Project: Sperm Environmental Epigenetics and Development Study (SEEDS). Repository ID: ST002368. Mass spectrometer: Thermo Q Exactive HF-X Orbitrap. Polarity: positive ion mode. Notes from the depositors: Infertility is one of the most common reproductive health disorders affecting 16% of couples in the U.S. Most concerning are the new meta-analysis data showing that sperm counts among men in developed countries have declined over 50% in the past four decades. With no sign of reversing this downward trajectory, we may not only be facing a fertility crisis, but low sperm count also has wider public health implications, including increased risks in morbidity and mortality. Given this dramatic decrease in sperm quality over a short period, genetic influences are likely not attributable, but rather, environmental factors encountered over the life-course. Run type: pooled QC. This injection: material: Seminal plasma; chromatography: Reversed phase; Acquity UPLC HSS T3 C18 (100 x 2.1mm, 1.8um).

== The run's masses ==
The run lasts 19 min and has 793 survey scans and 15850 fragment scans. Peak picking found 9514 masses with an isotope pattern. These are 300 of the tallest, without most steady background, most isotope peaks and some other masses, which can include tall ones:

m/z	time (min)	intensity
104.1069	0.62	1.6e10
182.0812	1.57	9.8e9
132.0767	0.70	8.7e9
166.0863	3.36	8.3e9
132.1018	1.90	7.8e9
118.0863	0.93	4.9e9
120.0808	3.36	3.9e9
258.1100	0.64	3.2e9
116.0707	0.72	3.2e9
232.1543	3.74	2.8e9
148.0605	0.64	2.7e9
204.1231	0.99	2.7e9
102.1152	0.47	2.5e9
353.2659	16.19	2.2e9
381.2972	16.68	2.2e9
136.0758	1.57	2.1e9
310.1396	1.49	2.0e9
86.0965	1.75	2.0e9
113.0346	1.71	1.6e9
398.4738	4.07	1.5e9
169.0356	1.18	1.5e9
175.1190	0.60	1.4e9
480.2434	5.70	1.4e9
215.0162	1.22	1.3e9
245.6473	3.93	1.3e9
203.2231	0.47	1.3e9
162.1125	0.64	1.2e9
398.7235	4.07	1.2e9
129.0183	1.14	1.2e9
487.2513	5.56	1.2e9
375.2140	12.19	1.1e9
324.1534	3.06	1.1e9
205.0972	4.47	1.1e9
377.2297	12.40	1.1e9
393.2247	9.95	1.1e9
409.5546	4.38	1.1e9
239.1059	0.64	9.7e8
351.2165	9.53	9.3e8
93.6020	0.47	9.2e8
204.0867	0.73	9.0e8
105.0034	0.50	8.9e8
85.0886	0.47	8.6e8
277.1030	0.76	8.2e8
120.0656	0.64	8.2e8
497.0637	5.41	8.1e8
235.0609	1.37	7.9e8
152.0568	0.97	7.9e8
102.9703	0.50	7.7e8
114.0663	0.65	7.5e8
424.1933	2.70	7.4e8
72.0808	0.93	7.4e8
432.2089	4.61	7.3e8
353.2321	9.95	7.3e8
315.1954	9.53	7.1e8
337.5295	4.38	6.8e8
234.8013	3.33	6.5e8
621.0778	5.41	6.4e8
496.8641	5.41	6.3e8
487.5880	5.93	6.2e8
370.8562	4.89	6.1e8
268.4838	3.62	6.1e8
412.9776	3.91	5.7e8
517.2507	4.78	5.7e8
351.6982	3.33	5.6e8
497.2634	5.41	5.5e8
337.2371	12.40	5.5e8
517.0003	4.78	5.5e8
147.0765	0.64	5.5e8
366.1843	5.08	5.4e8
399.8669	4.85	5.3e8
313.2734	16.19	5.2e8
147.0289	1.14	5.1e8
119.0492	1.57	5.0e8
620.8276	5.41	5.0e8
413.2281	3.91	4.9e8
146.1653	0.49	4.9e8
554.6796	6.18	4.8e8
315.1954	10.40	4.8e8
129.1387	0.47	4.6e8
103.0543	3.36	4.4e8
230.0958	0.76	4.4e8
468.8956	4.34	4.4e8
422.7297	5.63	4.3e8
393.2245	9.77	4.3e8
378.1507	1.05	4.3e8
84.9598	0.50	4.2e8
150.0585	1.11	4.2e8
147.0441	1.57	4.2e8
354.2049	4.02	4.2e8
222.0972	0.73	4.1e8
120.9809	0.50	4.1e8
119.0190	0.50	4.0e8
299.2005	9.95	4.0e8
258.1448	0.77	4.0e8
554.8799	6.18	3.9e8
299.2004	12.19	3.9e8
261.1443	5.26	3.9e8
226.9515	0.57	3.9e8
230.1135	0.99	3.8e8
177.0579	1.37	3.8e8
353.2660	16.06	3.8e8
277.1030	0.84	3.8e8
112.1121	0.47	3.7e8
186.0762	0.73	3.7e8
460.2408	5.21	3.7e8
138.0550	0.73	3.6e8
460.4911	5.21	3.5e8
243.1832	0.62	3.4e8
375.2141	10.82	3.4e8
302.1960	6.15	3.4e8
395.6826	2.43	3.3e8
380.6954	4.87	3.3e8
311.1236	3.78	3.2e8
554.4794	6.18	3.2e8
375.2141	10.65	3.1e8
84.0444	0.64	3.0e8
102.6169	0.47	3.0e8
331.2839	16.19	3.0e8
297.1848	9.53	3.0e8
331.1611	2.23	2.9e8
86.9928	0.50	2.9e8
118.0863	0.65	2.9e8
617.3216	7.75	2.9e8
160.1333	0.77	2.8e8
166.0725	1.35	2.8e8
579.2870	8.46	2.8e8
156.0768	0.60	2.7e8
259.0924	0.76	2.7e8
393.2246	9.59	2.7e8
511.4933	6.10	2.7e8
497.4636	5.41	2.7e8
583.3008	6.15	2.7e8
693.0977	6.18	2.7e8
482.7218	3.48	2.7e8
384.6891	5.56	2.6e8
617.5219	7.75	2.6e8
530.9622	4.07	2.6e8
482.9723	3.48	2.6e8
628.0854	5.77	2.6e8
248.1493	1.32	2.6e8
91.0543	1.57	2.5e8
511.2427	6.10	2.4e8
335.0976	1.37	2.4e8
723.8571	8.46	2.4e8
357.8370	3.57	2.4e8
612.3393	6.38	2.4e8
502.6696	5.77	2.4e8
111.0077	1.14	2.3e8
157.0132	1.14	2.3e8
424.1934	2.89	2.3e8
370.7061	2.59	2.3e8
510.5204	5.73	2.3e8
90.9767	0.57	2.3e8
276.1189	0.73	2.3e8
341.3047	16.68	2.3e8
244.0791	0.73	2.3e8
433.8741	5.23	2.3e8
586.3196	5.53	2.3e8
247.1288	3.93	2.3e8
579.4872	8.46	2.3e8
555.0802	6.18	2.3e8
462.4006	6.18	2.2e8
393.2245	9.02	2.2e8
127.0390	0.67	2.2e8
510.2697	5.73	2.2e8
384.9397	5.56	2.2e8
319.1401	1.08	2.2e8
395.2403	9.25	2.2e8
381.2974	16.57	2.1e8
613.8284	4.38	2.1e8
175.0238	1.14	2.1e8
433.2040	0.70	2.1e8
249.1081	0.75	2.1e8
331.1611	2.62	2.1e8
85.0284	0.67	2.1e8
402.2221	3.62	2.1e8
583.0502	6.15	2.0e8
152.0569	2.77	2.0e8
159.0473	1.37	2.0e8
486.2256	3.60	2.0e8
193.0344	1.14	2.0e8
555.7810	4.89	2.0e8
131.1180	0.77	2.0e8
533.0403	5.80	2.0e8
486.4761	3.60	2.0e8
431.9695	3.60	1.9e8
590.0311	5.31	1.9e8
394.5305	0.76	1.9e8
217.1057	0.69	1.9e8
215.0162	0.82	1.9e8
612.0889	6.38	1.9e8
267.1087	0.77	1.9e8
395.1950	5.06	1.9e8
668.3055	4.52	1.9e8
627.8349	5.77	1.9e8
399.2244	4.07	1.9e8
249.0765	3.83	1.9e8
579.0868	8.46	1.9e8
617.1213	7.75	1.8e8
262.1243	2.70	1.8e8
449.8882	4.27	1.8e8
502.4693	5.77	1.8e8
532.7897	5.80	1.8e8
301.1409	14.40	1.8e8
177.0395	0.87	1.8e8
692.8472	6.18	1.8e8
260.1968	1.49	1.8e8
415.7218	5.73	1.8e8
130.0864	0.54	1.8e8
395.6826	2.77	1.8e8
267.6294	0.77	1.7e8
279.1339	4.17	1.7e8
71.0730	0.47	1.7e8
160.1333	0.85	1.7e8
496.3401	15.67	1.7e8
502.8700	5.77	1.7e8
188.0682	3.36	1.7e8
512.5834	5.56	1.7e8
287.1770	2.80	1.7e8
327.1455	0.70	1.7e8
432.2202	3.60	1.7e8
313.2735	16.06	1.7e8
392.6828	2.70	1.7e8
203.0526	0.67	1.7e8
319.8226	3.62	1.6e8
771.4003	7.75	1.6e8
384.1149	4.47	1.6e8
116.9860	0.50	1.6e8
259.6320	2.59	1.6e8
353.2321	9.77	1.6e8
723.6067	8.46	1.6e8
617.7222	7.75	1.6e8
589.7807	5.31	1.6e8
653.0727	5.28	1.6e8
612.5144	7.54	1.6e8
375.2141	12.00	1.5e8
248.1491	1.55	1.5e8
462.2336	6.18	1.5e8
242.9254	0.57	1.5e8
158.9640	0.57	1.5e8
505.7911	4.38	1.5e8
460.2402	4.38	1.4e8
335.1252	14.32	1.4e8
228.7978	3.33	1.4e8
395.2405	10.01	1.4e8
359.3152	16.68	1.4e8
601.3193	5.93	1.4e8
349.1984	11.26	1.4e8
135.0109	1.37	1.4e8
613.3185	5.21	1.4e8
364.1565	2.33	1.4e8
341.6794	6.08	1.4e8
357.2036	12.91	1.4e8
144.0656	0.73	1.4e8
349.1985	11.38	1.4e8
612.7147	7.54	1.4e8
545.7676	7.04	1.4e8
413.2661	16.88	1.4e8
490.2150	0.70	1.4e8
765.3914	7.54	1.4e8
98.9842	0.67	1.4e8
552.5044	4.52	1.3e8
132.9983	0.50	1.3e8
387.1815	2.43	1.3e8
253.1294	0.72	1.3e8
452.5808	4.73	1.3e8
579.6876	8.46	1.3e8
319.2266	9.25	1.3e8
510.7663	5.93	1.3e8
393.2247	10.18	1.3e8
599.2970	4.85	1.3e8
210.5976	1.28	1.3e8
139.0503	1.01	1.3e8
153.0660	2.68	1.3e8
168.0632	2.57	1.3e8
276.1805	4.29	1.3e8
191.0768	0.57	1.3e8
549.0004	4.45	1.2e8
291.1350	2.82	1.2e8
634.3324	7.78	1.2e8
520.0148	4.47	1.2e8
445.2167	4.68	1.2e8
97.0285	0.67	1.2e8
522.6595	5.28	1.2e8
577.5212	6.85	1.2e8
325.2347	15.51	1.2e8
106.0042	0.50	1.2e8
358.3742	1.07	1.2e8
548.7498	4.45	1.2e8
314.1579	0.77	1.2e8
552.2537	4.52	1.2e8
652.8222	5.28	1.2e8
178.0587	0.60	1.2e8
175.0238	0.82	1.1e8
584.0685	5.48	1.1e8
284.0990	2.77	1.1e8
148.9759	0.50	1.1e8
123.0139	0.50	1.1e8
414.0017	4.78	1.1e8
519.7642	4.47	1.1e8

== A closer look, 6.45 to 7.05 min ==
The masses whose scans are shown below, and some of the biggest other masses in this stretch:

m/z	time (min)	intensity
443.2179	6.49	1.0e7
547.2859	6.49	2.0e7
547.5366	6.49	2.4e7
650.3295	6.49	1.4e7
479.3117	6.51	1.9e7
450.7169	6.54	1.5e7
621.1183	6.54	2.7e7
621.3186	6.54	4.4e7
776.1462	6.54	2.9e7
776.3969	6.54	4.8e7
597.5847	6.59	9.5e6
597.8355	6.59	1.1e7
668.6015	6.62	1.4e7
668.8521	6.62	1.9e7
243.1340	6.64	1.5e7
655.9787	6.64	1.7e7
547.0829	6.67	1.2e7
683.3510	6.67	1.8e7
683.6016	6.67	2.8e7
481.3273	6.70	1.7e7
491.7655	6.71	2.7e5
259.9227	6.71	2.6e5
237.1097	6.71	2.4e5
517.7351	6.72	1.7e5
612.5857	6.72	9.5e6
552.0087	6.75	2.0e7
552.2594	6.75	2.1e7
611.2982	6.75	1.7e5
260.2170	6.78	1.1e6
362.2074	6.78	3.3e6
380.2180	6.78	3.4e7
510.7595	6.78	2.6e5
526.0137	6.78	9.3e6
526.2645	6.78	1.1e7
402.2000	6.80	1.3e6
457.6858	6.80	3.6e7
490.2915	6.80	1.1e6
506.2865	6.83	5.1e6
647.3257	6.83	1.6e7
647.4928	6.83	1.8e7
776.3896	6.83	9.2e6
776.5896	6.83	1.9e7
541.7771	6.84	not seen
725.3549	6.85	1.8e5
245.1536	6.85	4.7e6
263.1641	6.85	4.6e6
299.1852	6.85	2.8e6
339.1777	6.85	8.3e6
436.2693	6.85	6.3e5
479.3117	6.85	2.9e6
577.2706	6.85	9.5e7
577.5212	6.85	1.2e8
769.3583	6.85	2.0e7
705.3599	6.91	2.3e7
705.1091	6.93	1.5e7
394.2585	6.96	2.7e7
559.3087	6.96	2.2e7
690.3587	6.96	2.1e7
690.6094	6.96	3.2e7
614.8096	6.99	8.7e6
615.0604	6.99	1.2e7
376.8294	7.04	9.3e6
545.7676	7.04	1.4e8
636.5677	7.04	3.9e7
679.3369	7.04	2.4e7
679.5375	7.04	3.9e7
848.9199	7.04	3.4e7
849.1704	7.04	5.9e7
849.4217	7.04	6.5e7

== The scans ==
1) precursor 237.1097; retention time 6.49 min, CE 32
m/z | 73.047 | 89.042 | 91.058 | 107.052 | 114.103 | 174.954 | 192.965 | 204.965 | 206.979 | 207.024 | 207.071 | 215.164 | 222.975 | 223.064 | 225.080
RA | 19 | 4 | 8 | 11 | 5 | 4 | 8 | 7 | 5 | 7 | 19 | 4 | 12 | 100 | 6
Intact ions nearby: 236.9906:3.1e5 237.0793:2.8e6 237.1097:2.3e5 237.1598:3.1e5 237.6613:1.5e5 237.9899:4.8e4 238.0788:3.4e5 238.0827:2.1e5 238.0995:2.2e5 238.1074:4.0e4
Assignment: Likely siloxane background ion. Estimated probability 0.95. The spectrum may be mixed.

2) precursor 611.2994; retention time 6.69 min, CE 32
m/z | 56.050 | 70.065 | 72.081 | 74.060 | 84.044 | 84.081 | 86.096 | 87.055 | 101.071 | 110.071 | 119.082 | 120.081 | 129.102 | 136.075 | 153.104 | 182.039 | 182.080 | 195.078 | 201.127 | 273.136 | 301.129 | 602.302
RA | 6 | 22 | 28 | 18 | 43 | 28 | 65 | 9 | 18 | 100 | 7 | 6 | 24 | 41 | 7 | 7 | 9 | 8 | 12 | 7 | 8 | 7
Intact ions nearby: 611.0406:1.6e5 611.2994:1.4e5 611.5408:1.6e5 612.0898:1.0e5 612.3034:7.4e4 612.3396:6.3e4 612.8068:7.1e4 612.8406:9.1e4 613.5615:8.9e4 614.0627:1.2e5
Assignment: Small ions: 129.102 C6H13N2O+, 120.081 C8H10N+, 119.082 C4H11N2O2+, 110.071 C5H8N3+, 101.071 C4H9N2O+, 86.096 C5H12N+, 84.081 C5H10N+, 84.044 C4H6NO+, 74.060 C3H8NO+, 72.081 C4H10N+, 70.065 C4H8N+, 56.050 C3H6N+. Commonly read as 110.071 (histidine immonium), 86.096 (leucine or isoleucine immonium), 84.081 (lysine or pipecolate immonium), though other structures fit. The spectrum may be mixed.

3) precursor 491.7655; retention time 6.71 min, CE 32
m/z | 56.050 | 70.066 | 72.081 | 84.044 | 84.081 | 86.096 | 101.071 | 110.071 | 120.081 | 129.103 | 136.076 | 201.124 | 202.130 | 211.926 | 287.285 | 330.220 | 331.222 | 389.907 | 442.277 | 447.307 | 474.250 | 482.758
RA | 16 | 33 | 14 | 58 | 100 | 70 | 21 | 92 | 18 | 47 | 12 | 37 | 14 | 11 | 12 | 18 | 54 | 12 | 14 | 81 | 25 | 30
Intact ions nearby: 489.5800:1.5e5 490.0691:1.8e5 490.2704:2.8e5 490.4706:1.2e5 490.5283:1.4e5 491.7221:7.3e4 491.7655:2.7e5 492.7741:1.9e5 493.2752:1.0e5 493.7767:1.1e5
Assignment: Small ions: 136.076 C8H10NO+, 120.081 C8H10N+, 110.071 C5H8N3+, 101.071 C4H9N2O+, 86.096 C5H12N+, 84.081 C5H10N+, 84.044 C4H6NO+, 72.081 C4H10N+, 70.066 C4H8N+, 56.050 C3H6N+. Commonly read as 120.081 (phenylalanine immonium), 110.071 (histidine immonium), 86.096 (leucine or isoleucine immonium), though other structures fit.

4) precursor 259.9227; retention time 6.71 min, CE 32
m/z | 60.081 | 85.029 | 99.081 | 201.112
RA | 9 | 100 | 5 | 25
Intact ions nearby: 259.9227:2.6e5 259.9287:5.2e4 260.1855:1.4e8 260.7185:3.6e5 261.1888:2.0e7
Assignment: No confident match or formula. The spectrum may be mixed.

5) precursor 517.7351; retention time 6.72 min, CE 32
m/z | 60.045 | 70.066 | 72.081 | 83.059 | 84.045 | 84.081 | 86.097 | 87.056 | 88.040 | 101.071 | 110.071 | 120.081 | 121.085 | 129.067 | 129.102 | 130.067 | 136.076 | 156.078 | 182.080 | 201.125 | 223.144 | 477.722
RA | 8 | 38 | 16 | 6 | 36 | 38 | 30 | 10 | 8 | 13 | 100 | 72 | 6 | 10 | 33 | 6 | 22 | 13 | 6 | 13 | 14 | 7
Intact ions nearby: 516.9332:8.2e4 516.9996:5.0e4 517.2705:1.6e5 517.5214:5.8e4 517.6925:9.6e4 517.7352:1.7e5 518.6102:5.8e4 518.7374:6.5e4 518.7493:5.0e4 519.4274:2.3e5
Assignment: Small ions: 129.102 C6H13N2O+, 120.081 C8H10N+, 110.071 C5H8N3+, 101.071 C4H9N2O+, 88.040 C3H6NO2+, 87.056 C3H7N2O+, 86.097 C5H12N+, 84.081 C5H10N+, 84.045 C4H6NO+, 72.081 C4H10N+, 70.066 C4H8N+, 60.045 C2H6NO+. Commonly read as 120.081 (phenylalanine immonium), 110.071 (histidine immonium), 86.097 (leucine or isoleucine immonium), though other structures fit. The spectrum may be mixed.

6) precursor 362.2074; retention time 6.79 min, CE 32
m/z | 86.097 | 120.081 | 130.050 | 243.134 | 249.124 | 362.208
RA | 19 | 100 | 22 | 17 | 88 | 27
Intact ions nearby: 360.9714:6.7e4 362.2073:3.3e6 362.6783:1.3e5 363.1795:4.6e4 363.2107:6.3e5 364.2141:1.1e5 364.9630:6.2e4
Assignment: Best ion formula, uncertain: C19H28N3O4+. Estimated probability 0.66.
Peak assignments: m/z 86.097 C5H12N+ | m/z 120.081 C8H10N+ | m/z 130.050 C5H8NO3+ | m/z 243.134 C11H19N2O4+ | m/z 249.124 C13H17N2O3+ | m/z 362.208 C19H28N3O4+ precursor

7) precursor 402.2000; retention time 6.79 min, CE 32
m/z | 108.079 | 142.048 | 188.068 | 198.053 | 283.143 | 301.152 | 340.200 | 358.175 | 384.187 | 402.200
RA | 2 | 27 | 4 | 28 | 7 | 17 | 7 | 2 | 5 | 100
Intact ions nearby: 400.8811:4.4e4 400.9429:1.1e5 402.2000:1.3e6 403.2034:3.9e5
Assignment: Ion C19H29N3NaO5+, likely [M+Na]+ of C19H29N3O5; structure open. Estimated probability 0.99. Likely class: Polypeptides.
Possible structures for C19H29N3O5 [M+Na]+ (probability): Leu-Phe-Thr, CC(C)CC(N)C(=O)NC(Cc1ccccc1)C(=O)NC(C(=O)O)C(C)O, p=7% | Ile-Phe-Thr, CCC(C)C(N)C(=O)NC(Cc1ccccc1)C(=O)NC(C(=O)O)C(C)O, p=4% | not listed, p=89%
Peak assignments: m/z 108.079 C5H11NNa+ | m/z 142.048 C4H9NNaO3+ | m/z 188.068 C9H11NNaO2+ | m/z 198.053 C10H9NNaO2+ | m/z 283.143 C15H20N2NaO2+ | m/z 301.152 C15H22N2NaO3+ | m/z 340.200 C18H27N3NaO2+ loss of CH2O3 | m/z 402.200 C19H29N3NaO5+ precursor

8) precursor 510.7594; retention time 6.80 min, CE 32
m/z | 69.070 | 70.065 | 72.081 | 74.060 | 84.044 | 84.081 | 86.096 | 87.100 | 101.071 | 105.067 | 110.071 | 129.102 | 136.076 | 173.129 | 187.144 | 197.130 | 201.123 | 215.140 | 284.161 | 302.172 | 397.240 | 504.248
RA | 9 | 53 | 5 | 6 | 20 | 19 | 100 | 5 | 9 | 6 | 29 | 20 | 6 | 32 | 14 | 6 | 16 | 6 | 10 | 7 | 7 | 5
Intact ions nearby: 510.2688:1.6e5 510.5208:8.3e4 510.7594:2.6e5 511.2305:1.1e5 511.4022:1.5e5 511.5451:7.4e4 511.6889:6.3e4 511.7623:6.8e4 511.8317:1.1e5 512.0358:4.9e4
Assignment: Small ions: 173.129 C8H17N2O2+, 136.076 C8H10NO+, 129.102 C6H13N2O+, 110.071 C5H8N3+, 101.071 C4H9N2O+, 86.096 C5H12N+, 84.081 C5H10N+, 84.044 C4H6NO+, 74.060 C3H8NO+, 70.065 C4H8N+, 69.070 C5H9+. Commonly read as 110.071 (histidine immonium), 86.096 (leucine or isoleucine immonium), 84.081 (lysine or pipecolate immonium), though other structures fit. The spectrum may be mixed.

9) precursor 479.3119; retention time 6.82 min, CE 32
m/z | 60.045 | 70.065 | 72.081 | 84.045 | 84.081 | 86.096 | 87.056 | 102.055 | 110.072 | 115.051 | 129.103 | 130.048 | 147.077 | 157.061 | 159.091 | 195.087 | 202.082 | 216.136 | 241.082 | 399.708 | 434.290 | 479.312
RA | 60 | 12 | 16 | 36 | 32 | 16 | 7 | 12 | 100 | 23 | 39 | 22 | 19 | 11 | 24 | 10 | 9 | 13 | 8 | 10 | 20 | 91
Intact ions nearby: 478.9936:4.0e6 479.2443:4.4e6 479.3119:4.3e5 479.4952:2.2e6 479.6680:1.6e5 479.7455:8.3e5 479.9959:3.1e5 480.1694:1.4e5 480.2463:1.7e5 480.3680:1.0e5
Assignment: Composition C26H43N2O6+; not identified further. This scan alone may not settle the call. Estimated probability 0.95. The spectrum may be mixed.
Peak assignments: m/z 60.045 C2H6NO+ | m/z 70.065 C4H8N+ | m/z 72.081 C4H10N+ | m/z 84.045 C4H6NO+ | m/z 84.081 C5H10N+ | m/z 86.096 C5H12N+ | m/z 87.056 C3H7N2O+ | m/z 102.055 C4H8NO2+ | m/z 115.051 C4H7N2O2+ | m/z 129.103 C6H13N2O+ | m/z 147.077 C5H11N2O3+ | m/z 157.061 C6H9N2O3+ | m/z 159.091 C10H11N2+ | m/z 195.087 C7H15O6+ | m/z 241.082 C10H13N2O5+ | m/z 434.290 C25H40NO5+ loss of CH3NO | m/z 479.312 C26H43N2O6+ precursor

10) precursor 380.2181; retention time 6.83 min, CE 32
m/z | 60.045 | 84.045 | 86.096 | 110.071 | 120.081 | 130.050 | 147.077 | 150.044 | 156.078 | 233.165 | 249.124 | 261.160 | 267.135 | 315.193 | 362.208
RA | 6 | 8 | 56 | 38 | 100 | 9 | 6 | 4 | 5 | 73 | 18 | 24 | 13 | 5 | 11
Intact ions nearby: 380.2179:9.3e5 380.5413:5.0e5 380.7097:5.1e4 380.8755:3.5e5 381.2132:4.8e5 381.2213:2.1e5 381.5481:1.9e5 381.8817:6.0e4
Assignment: Ion C19H30N3O5+, likely [M+H]+ of C19H29N3O5; structure open. Estimated probability 0.97.
Possible structures for C19H29N3O5 [M+H]+ (probability): Leu-Phe-Thr, CC(C)CC(N)C(=O)NC(Cc1ccccc1)C(=O)NC(C(=O)O)C(C)O, p=23% | not listed, p=77%
Peak assignments: m/z 60.045 C2H6NO+ | m/z 84.045 C4H6NO+ | m/z 86.096 C5H12N+ | m/z 110.071 C5H8N3+ | m/z 120.081 C8H10N+ | m/z 130.050 C5H8NO3+ | m/z 147.077 C5H11N2O3+ | m/z 233.165 C14H21N2O+ | m/z 249.124 C13H17N2O3+ | m/z 261.160 C15H21N2O2+ | m/z 267.135 C13H19N2O4+ | m/z 362.208 C19H28N3O4+ loss of H2O

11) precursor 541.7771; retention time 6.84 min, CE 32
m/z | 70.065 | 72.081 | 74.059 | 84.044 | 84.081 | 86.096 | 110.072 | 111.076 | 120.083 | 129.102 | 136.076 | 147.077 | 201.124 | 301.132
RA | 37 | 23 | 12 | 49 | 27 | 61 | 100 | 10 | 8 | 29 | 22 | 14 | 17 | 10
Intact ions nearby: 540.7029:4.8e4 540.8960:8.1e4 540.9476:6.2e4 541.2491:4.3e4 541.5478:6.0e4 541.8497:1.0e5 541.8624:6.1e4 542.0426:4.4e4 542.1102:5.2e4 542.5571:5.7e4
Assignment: Small ions: 147.077 C5H11N2O3+, 136.076 C8H10NO+, 129.102 C6H13N2O+, 110.072 C5H8N3+, 86.096 C5H12N+, 84.081 C5H10N+, 84.044 C4H6NO+, 72.081 C4H10N+, 70.065 C4H8N+. Commonly read as 136.076 (tyrosine immonium), 110.072 (histidine immonium), 86.096 (leucine or isoleucine immonium), though other structures fit.

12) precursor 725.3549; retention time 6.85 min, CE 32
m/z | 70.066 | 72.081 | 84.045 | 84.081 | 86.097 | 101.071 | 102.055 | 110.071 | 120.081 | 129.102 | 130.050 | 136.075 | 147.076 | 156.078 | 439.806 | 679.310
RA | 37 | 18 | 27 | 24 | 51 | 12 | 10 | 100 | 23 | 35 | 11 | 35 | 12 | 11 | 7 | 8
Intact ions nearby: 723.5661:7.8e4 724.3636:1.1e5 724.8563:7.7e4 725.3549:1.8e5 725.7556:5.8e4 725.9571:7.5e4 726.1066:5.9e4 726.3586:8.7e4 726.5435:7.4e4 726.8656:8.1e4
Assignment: Small ions: 136.075 C8H10NO+, 130.050 C5H8NO3+, 120.081 C8H10N+, 110.071 C5H8N3+, 102.055 C4H8NO2+, 101.071 C4H9N2O+, 86.097 C5H12N+, 84.081 C5H10N+, 84.045 C4H6NO+, 72.081 C4H10N+, 70.066 C4H8N+. Commonly read as 136.075 (tyrosine immonium), 120.081 (phenylalanine immonium), 110.071 (histidine immonium), though other structures fit. Tentative formulas, best first: C41H49N4O8+ 0.12. The spectrum may be mixed.

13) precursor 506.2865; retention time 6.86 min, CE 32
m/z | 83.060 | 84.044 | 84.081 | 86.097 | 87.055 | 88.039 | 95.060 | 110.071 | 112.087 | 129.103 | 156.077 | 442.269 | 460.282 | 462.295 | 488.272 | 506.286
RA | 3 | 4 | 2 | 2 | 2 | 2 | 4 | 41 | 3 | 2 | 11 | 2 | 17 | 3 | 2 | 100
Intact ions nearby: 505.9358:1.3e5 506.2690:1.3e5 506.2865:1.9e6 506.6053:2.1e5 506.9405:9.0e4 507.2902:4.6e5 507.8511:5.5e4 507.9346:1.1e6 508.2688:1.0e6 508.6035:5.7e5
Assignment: Ion C26H40N3O7+, likely [M+H]+ of C26H39N3O7; structure open. Estimated probability 0.85.
Peak assignments: m/z 83.060 C4H7N2+ | m/z 84.044 C4H6NO+ | m/z 84.081 C5H10N+ | m/z 86.097 C5H12N+ | m/z 87.055 C3H7N2O+ | m/z 88.039 C3H6NO2+ | m/z 95.060 C5H7N2+ | m/z 110.071 C5H8N3+ | m/z 112.087 C5H10N3+ | m/z 129.103 C6H13N2O+ | m/z 156.077 C6H10N3O2+ | m/z 460.282 C25H38N3O5+ loss of CH2O2 | m/z 506.286 C26H40N3O7+ precursor

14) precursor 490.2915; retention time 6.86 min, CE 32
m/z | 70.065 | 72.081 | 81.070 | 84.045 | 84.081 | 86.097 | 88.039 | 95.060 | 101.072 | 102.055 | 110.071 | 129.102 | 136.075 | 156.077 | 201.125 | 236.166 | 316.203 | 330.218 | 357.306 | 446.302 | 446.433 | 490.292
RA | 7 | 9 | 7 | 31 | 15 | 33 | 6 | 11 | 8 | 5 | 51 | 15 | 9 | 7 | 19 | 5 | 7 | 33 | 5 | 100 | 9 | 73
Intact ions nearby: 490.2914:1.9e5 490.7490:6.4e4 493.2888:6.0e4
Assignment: Composition C26H40N3O6+; not identified further. Possibly formed in the source. Estimated probability 0.96.
Peak assignments: m/z 70.065 C4H8N+ | m/z 72.081 C4H10N+ | m/z 81.070 C6H9+ | m/z 84.045 C4H6NO+ | m/z 84.081 C5H10N+ | m/z 86.097 C5H12N+ | m/z 88.039 C3H6NO2+ | m/z 95.060 C5H7N2+ | m/z 101.072 C4H9N2O+ | m/z 102.055 C4H8NO2+ | m/z 110.071 C5H8N3+ | m/z 129.102 C6H13N2O+ | m/z 136.075 C8H10NO+ | m/z 156.077 C6H10N3O2+ | m/z 236.166 C14H22NO2+ | m/z 316.203 C18H26N3O2+ | m/z 330.218 C19H28N3O2+ | m/z 446.302 C25H40N3O4+ loss of CO2 | m/z 490.292 C26H40N3O6+ precursor

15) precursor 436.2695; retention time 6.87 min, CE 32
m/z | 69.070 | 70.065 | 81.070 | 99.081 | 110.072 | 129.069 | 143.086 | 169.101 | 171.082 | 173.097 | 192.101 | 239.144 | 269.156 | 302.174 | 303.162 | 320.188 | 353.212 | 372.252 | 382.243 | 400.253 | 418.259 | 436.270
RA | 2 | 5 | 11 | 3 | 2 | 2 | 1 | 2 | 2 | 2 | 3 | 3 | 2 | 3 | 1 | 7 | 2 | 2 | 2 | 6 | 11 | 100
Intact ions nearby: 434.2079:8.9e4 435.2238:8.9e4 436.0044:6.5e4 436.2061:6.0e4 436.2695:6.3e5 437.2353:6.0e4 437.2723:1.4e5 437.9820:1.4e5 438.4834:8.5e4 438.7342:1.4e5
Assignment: Composition C24H38NO6+; not identified further. Estimated probability 0.99.
Peak assignments: m/z 69.070 C5H9+ | m/z 70.065 C4H8N+ | m/z 81.070 C6H9+ | m/z 99.081 C6H11O+ | m/z 143.086 C11H11+ | m/z 169.101 C13H13+ | m/z 173.097 C12H13O+ | m/z 192.101 C11H14NO2+ | m/z 239.144 C17H19O+ | m/z 303.162 C21H21NO+• | m/z 353.212 C23H29O3+ | m/z 372.252 C23H34NO3+ loss of CH2O2 + H2O | m/z 418.259 C24H36NO5+ loss of H2O | m/z 436.270 C24H38NO6+ precursor

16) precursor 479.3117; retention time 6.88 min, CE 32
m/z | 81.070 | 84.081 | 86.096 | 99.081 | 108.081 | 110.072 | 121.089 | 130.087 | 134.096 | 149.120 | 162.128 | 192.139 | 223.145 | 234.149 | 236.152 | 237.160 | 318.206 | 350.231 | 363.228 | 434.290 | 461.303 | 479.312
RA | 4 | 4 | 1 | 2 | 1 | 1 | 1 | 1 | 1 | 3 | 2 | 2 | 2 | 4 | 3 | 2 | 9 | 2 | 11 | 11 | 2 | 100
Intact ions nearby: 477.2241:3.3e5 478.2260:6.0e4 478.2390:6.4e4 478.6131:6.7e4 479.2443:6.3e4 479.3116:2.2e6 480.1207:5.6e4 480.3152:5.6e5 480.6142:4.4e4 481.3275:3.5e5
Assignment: Composition C26H43N2O6+; not identified further. Estimated probability 0.97.
Peak assignments: m/z 81.070 C6H9+ | m/z 84.081 C5H10N+ | m/z 86.096 C5H12N+ | m/z 99.081 C6H11O+ | m/z 108.081 C7H10N+ | m/z 121.089 C8H11N+• | m/z 130.087 C6H12NO2+ | m/z 134.096 C9H12N+ | m/z 149.120 C10H15N+• | m/z 162.128 C11H16N+ | m/z 192.139 C12H18NO+ | m/z 234.149 C14H20NO2+ | m/z 236.152 C13H20N2O2+• | m/z 237.160 C13H21N2O2+ | m/z 318.206 C19H28NO3+ | m/z 363.228 C20H31N2O4+ | m/z 434.290 C25H40NO5+ loss of CH3NO | m/z 461.303 C26H41N2O5+ loss of H2O | m/z 479.312 C26H43N2O6+ precursor

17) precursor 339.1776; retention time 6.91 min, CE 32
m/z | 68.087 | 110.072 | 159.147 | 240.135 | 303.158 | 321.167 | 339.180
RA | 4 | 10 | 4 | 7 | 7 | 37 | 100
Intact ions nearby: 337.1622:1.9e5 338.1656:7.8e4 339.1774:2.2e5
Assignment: Composition C16H28NaO6+; not identified further. Estimated probability 0.95.
Possible structures for C16H28O6 [M+Na]+ (probability): CC(O)CCCC(O)C=CC1C(O)CC(O)C1CCC(=O)O, p=20% | 2,3,4,5-tetranor-thromboxane B1, CCCCCC(O)C=CC1OC(O)CC(O)C1CCC(=O)O, p=9% | not listed, p=71%
Peak assignments: m/z 321.167 C16H26NaO5+ loss of H2O | m/z 339.180 C16H28NaO6+ precursor

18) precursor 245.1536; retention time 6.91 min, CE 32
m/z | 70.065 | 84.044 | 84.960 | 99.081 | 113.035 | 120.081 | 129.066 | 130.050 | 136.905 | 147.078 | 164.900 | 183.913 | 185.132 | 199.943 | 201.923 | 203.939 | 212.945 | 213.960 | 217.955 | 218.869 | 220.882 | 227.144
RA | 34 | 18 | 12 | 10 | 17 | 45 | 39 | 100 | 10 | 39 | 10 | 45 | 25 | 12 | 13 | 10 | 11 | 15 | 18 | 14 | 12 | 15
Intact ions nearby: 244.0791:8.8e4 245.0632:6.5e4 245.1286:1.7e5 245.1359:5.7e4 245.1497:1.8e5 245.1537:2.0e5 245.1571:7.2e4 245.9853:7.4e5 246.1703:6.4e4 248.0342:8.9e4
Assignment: Small ions: 99.081 C6H11O+, 70.065 C4H8N+. Commonly read as 70.065 (proline immonium), though other structures fit. The spectrum may be mixed.

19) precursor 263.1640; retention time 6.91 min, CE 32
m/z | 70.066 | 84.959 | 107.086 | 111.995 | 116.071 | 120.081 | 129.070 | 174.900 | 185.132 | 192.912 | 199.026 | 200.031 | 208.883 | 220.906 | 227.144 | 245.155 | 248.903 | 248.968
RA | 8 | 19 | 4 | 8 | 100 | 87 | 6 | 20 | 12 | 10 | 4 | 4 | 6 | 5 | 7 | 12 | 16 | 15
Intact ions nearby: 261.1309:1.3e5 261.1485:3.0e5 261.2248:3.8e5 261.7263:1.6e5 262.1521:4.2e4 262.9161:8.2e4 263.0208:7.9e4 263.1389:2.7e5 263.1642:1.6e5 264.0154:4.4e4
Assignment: Small ions: 129.070 C10H9+, 70.066 C4H8N+. The spectrum may be mixed.

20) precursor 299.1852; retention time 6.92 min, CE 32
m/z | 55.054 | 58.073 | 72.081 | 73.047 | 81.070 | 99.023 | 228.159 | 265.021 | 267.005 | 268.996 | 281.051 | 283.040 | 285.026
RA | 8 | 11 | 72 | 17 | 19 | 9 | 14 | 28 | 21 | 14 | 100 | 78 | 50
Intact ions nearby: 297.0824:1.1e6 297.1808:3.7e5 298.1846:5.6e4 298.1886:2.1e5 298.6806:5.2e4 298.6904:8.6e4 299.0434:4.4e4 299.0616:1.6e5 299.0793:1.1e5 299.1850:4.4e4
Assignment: Composition C16H27O5+; not identified further. This scan alone may not settle the call. The spectrum may be mixed.

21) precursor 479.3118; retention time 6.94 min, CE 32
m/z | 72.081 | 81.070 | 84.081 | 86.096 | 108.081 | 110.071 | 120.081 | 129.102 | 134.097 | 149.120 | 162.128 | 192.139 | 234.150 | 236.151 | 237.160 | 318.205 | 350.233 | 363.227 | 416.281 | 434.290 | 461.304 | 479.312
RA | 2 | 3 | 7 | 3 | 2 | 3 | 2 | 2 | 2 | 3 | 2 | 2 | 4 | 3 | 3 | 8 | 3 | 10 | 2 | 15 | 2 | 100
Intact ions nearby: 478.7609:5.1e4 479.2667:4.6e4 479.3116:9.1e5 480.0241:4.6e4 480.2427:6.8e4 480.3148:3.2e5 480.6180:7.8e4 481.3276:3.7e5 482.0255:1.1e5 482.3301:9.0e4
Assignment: Composition C26H43N2O6+; not identified further. Estimated probability 0.97. Likely class: Carboxylic acids and derivatives.
Peak assignments: m/z 72.081 C4H10N+ | m/z 81.070 C6H9+ | m/z 84.081 C5H10N+ | m/z 86.096 C5H12N+ | m/z 108.081 C7H10N+ | m/z 120.081 C8H10N+ | m/z 129.102 C6H13N2O+ | m/z 134.097 C9H12N+ | m/z 149.120 C10H15N+• | m/z 162.128 C11H16N+ | m/z 192.139 C12H18NO+ | m/z 234.150 C14H20NO2+ | m/z 237.160 C13H21N2O2+ | m/z 350.233 C20H32NO4+ | m/z 363.227 C20H31N2O4+ | m/z 416.281 C25H38NO4+ loss of CH5NO2 | m/z 434.290 C25H40NO5+ loss of CH3NO | m/z 479.312 C26H43N2O6+ precursor

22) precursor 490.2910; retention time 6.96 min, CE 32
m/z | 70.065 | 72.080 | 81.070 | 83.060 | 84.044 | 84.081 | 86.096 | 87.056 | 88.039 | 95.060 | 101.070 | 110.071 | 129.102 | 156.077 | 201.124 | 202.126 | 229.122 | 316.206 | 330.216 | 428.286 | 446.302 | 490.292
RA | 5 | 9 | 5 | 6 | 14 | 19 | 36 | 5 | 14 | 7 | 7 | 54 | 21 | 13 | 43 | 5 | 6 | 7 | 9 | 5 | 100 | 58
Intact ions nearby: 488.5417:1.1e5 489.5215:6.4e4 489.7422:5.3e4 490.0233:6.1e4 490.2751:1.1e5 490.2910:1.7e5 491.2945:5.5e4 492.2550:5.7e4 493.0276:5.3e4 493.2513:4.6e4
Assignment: Composition C26H40N3O6+; not identified further. Possibly formed in the source. Estimated probability 0.97.
Peak assignments: m/z 70.065 C4H8N+ | m/z 72.080 C4H10N+ | m/z 81.070 C6H9+ | m/z 83.060 C4H7N2+ | m/z 84.044 C4H6NO+ | m/z 84.081 C5H10N+ | m/z 86.096 C5H12N+ | m/z 87.056 C3H7N2O+ | m/z 88.039 C3H6NO2+ | m/z 95.060 C5H7N2+ | m/z 101.070 C4H9N2O+ | m/z 110.071 C5H8N3+ | m/z 129.102 C6H13N2O+ | m/z 156.077 C6H10N3O2+ | m/z 201.124 C9H17N2O3+ | m/z 229.122 C15H17O2+ | m/z 316.206 C23H26N+ | m/z 446.302 C25H40N3O4+ loss of CO2 | m/z 490.292 C26H40N3O6+ precursor

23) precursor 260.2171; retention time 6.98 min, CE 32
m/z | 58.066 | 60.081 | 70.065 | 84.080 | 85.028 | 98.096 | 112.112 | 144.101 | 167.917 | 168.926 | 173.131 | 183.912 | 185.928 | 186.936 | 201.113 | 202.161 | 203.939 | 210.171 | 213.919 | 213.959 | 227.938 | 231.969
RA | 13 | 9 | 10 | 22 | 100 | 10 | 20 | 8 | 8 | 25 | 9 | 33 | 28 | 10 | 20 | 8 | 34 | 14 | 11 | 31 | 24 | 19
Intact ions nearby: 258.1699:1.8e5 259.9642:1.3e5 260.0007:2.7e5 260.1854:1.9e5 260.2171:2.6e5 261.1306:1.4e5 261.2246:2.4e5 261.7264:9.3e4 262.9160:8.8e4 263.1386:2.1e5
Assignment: Small ions: 112.112 C7H14N+, 98.096 C6H12N+, 84.080 C5H10N+, 70.065 C4H8N+, 60.081 C3H10N+, 58.066 C3H8N+. Commonly read as 84.080 (lysine or pipecolate immonium), though other structures fit. The spectrum may be mixed.

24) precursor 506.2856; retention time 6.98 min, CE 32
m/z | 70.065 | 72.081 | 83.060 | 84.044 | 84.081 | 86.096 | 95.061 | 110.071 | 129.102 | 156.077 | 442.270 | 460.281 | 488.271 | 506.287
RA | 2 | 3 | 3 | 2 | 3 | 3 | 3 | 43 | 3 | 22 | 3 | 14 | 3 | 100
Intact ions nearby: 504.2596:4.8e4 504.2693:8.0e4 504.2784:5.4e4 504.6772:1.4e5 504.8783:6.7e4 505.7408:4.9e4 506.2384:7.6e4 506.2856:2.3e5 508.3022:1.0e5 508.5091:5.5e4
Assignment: Ion C26H40N3O7+, likely [M+H]+ of C26H39N3O7; structure open. Estimated probability 0.86.
Peak assignments: m/z 70.065 C4H8N+ | m/z 72.081 C4H10N+ | m/z 83.060 C4H7N2+ | m/z 84.044 C4H6NO+ | m/z 84.081 C5H10N+ | m/z 86.096 C5H12N+ | m/z 95.061 C5H7N2+ | m/z 110.071 C5H8N3+ | m/z 129.102 C6H13N2O+ | m/z 156.077 C6H10N3O2+ | m/z 442.270 C25H36N3O4+ loss of CH2O2 + H2O | m/z 460.281 C25H38N3O5+ loss of CH2O2 | m/z 506.287 C26H40N3O7+ precursor

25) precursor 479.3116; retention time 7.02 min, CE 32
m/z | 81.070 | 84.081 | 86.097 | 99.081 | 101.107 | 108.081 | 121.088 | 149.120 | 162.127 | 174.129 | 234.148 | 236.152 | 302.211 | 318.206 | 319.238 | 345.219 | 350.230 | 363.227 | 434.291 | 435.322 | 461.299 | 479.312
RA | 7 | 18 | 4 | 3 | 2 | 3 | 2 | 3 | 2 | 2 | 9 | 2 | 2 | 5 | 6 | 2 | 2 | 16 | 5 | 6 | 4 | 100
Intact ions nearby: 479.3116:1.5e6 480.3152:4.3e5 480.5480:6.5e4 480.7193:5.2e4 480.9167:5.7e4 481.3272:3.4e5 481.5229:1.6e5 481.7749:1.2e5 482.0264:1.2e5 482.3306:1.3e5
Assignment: Composition C26H43N2O6+; not identified further. Estimated probability 0.93.
Peak assignments: m/z 81.070 C6H9+ | m/z 84.081 C5H10N+ | m/z 86.097 C5H12N+ | m/z 99.081 C6H11O+ | m/z 101.107 C5H13N2+ | m/z 108.081 C7H10N+ | m/z 121.088 C8H11N+• | m/z 149.120 C10H15N+• | m/z 162.127 C11H16N+ | m/z 174.129 C12H16N+ | m/z 234.148 C14H20NO2+ | m/z 302.211 C19H28NO2+ | m/z 318.206 C19H28NO3+ | m/z 319.238 C19H31N2O2+ | m/z 345.219 C20H29N2O3+ | m/z 363.227 C20H31N2O4+ | m/z 434.291 C25H40NO5+ loss of CH3NO | m/z 435.322 C25H43N2O4+ loss of CO2 | m/z 479.312 C26H43N2O6+ precursor

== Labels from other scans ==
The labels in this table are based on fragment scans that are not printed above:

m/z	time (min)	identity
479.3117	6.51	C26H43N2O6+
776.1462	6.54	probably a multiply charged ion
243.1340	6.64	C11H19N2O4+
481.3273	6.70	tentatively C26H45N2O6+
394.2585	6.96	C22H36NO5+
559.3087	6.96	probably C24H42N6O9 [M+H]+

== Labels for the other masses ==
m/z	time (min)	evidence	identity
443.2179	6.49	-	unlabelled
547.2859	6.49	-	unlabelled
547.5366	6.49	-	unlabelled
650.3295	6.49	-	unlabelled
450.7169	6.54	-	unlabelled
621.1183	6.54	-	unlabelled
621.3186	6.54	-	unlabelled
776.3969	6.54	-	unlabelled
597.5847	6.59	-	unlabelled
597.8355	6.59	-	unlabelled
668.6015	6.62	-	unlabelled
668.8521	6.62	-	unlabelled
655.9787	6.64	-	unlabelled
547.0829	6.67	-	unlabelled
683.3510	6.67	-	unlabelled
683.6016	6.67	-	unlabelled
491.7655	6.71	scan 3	unlabelled
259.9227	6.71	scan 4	unlabelled
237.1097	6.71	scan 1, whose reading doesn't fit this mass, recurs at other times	unlabelled (perhaps background, or a peak's tail)
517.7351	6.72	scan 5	unlabelled
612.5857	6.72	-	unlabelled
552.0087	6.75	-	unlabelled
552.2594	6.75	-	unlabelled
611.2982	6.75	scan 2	unlabelled
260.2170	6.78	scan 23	unlabelled
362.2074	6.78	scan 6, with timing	probably [M+H-H2O]+ of the molecule that gives 380.2180 (C19H29N3O5)
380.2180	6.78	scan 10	probably C19H29N3O5 [M+H]+
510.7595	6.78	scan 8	unlabelled
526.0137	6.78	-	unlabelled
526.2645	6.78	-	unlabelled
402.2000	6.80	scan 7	probably C19H29N3O5 [M+Na]+
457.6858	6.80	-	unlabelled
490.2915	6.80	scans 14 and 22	probably C26H40N3O6+
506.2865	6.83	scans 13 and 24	probably C26H39N3O7 [M+H]+
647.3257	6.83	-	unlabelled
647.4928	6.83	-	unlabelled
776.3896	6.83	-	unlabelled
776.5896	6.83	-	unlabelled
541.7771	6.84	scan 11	unlabelled
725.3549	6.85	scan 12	unlabelled
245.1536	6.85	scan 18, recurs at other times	unlabelled (perhaps background, or a peak's tail)
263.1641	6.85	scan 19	unlabelled
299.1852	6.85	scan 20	probably C16H27O5+ (the spectrum may be mixed)
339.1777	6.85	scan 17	C16H28NaO6+
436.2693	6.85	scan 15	C24H38NO6+
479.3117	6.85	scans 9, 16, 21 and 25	probably C26H43N2O6+ (the spectrum may be mixed)
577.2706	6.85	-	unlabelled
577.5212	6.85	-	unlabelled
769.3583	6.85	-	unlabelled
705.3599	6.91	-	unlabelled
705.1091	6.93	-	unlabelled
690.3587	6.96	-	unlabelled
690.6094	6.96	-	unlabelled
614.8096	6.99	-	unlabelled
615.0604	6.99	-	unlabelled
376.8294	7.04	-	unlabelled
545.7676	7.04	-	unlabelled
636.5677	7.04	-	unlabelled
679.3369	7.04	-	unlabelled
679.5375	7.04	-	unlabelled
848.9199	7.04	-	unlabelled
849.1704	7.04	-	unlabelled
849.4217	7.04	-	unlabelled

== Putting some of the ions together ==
- At 6.78 min, 2 masses probably come from one molecule, C19H29N3O5: 380.2180 [M+H]+ and 362.2074 [M+H-H2O]+.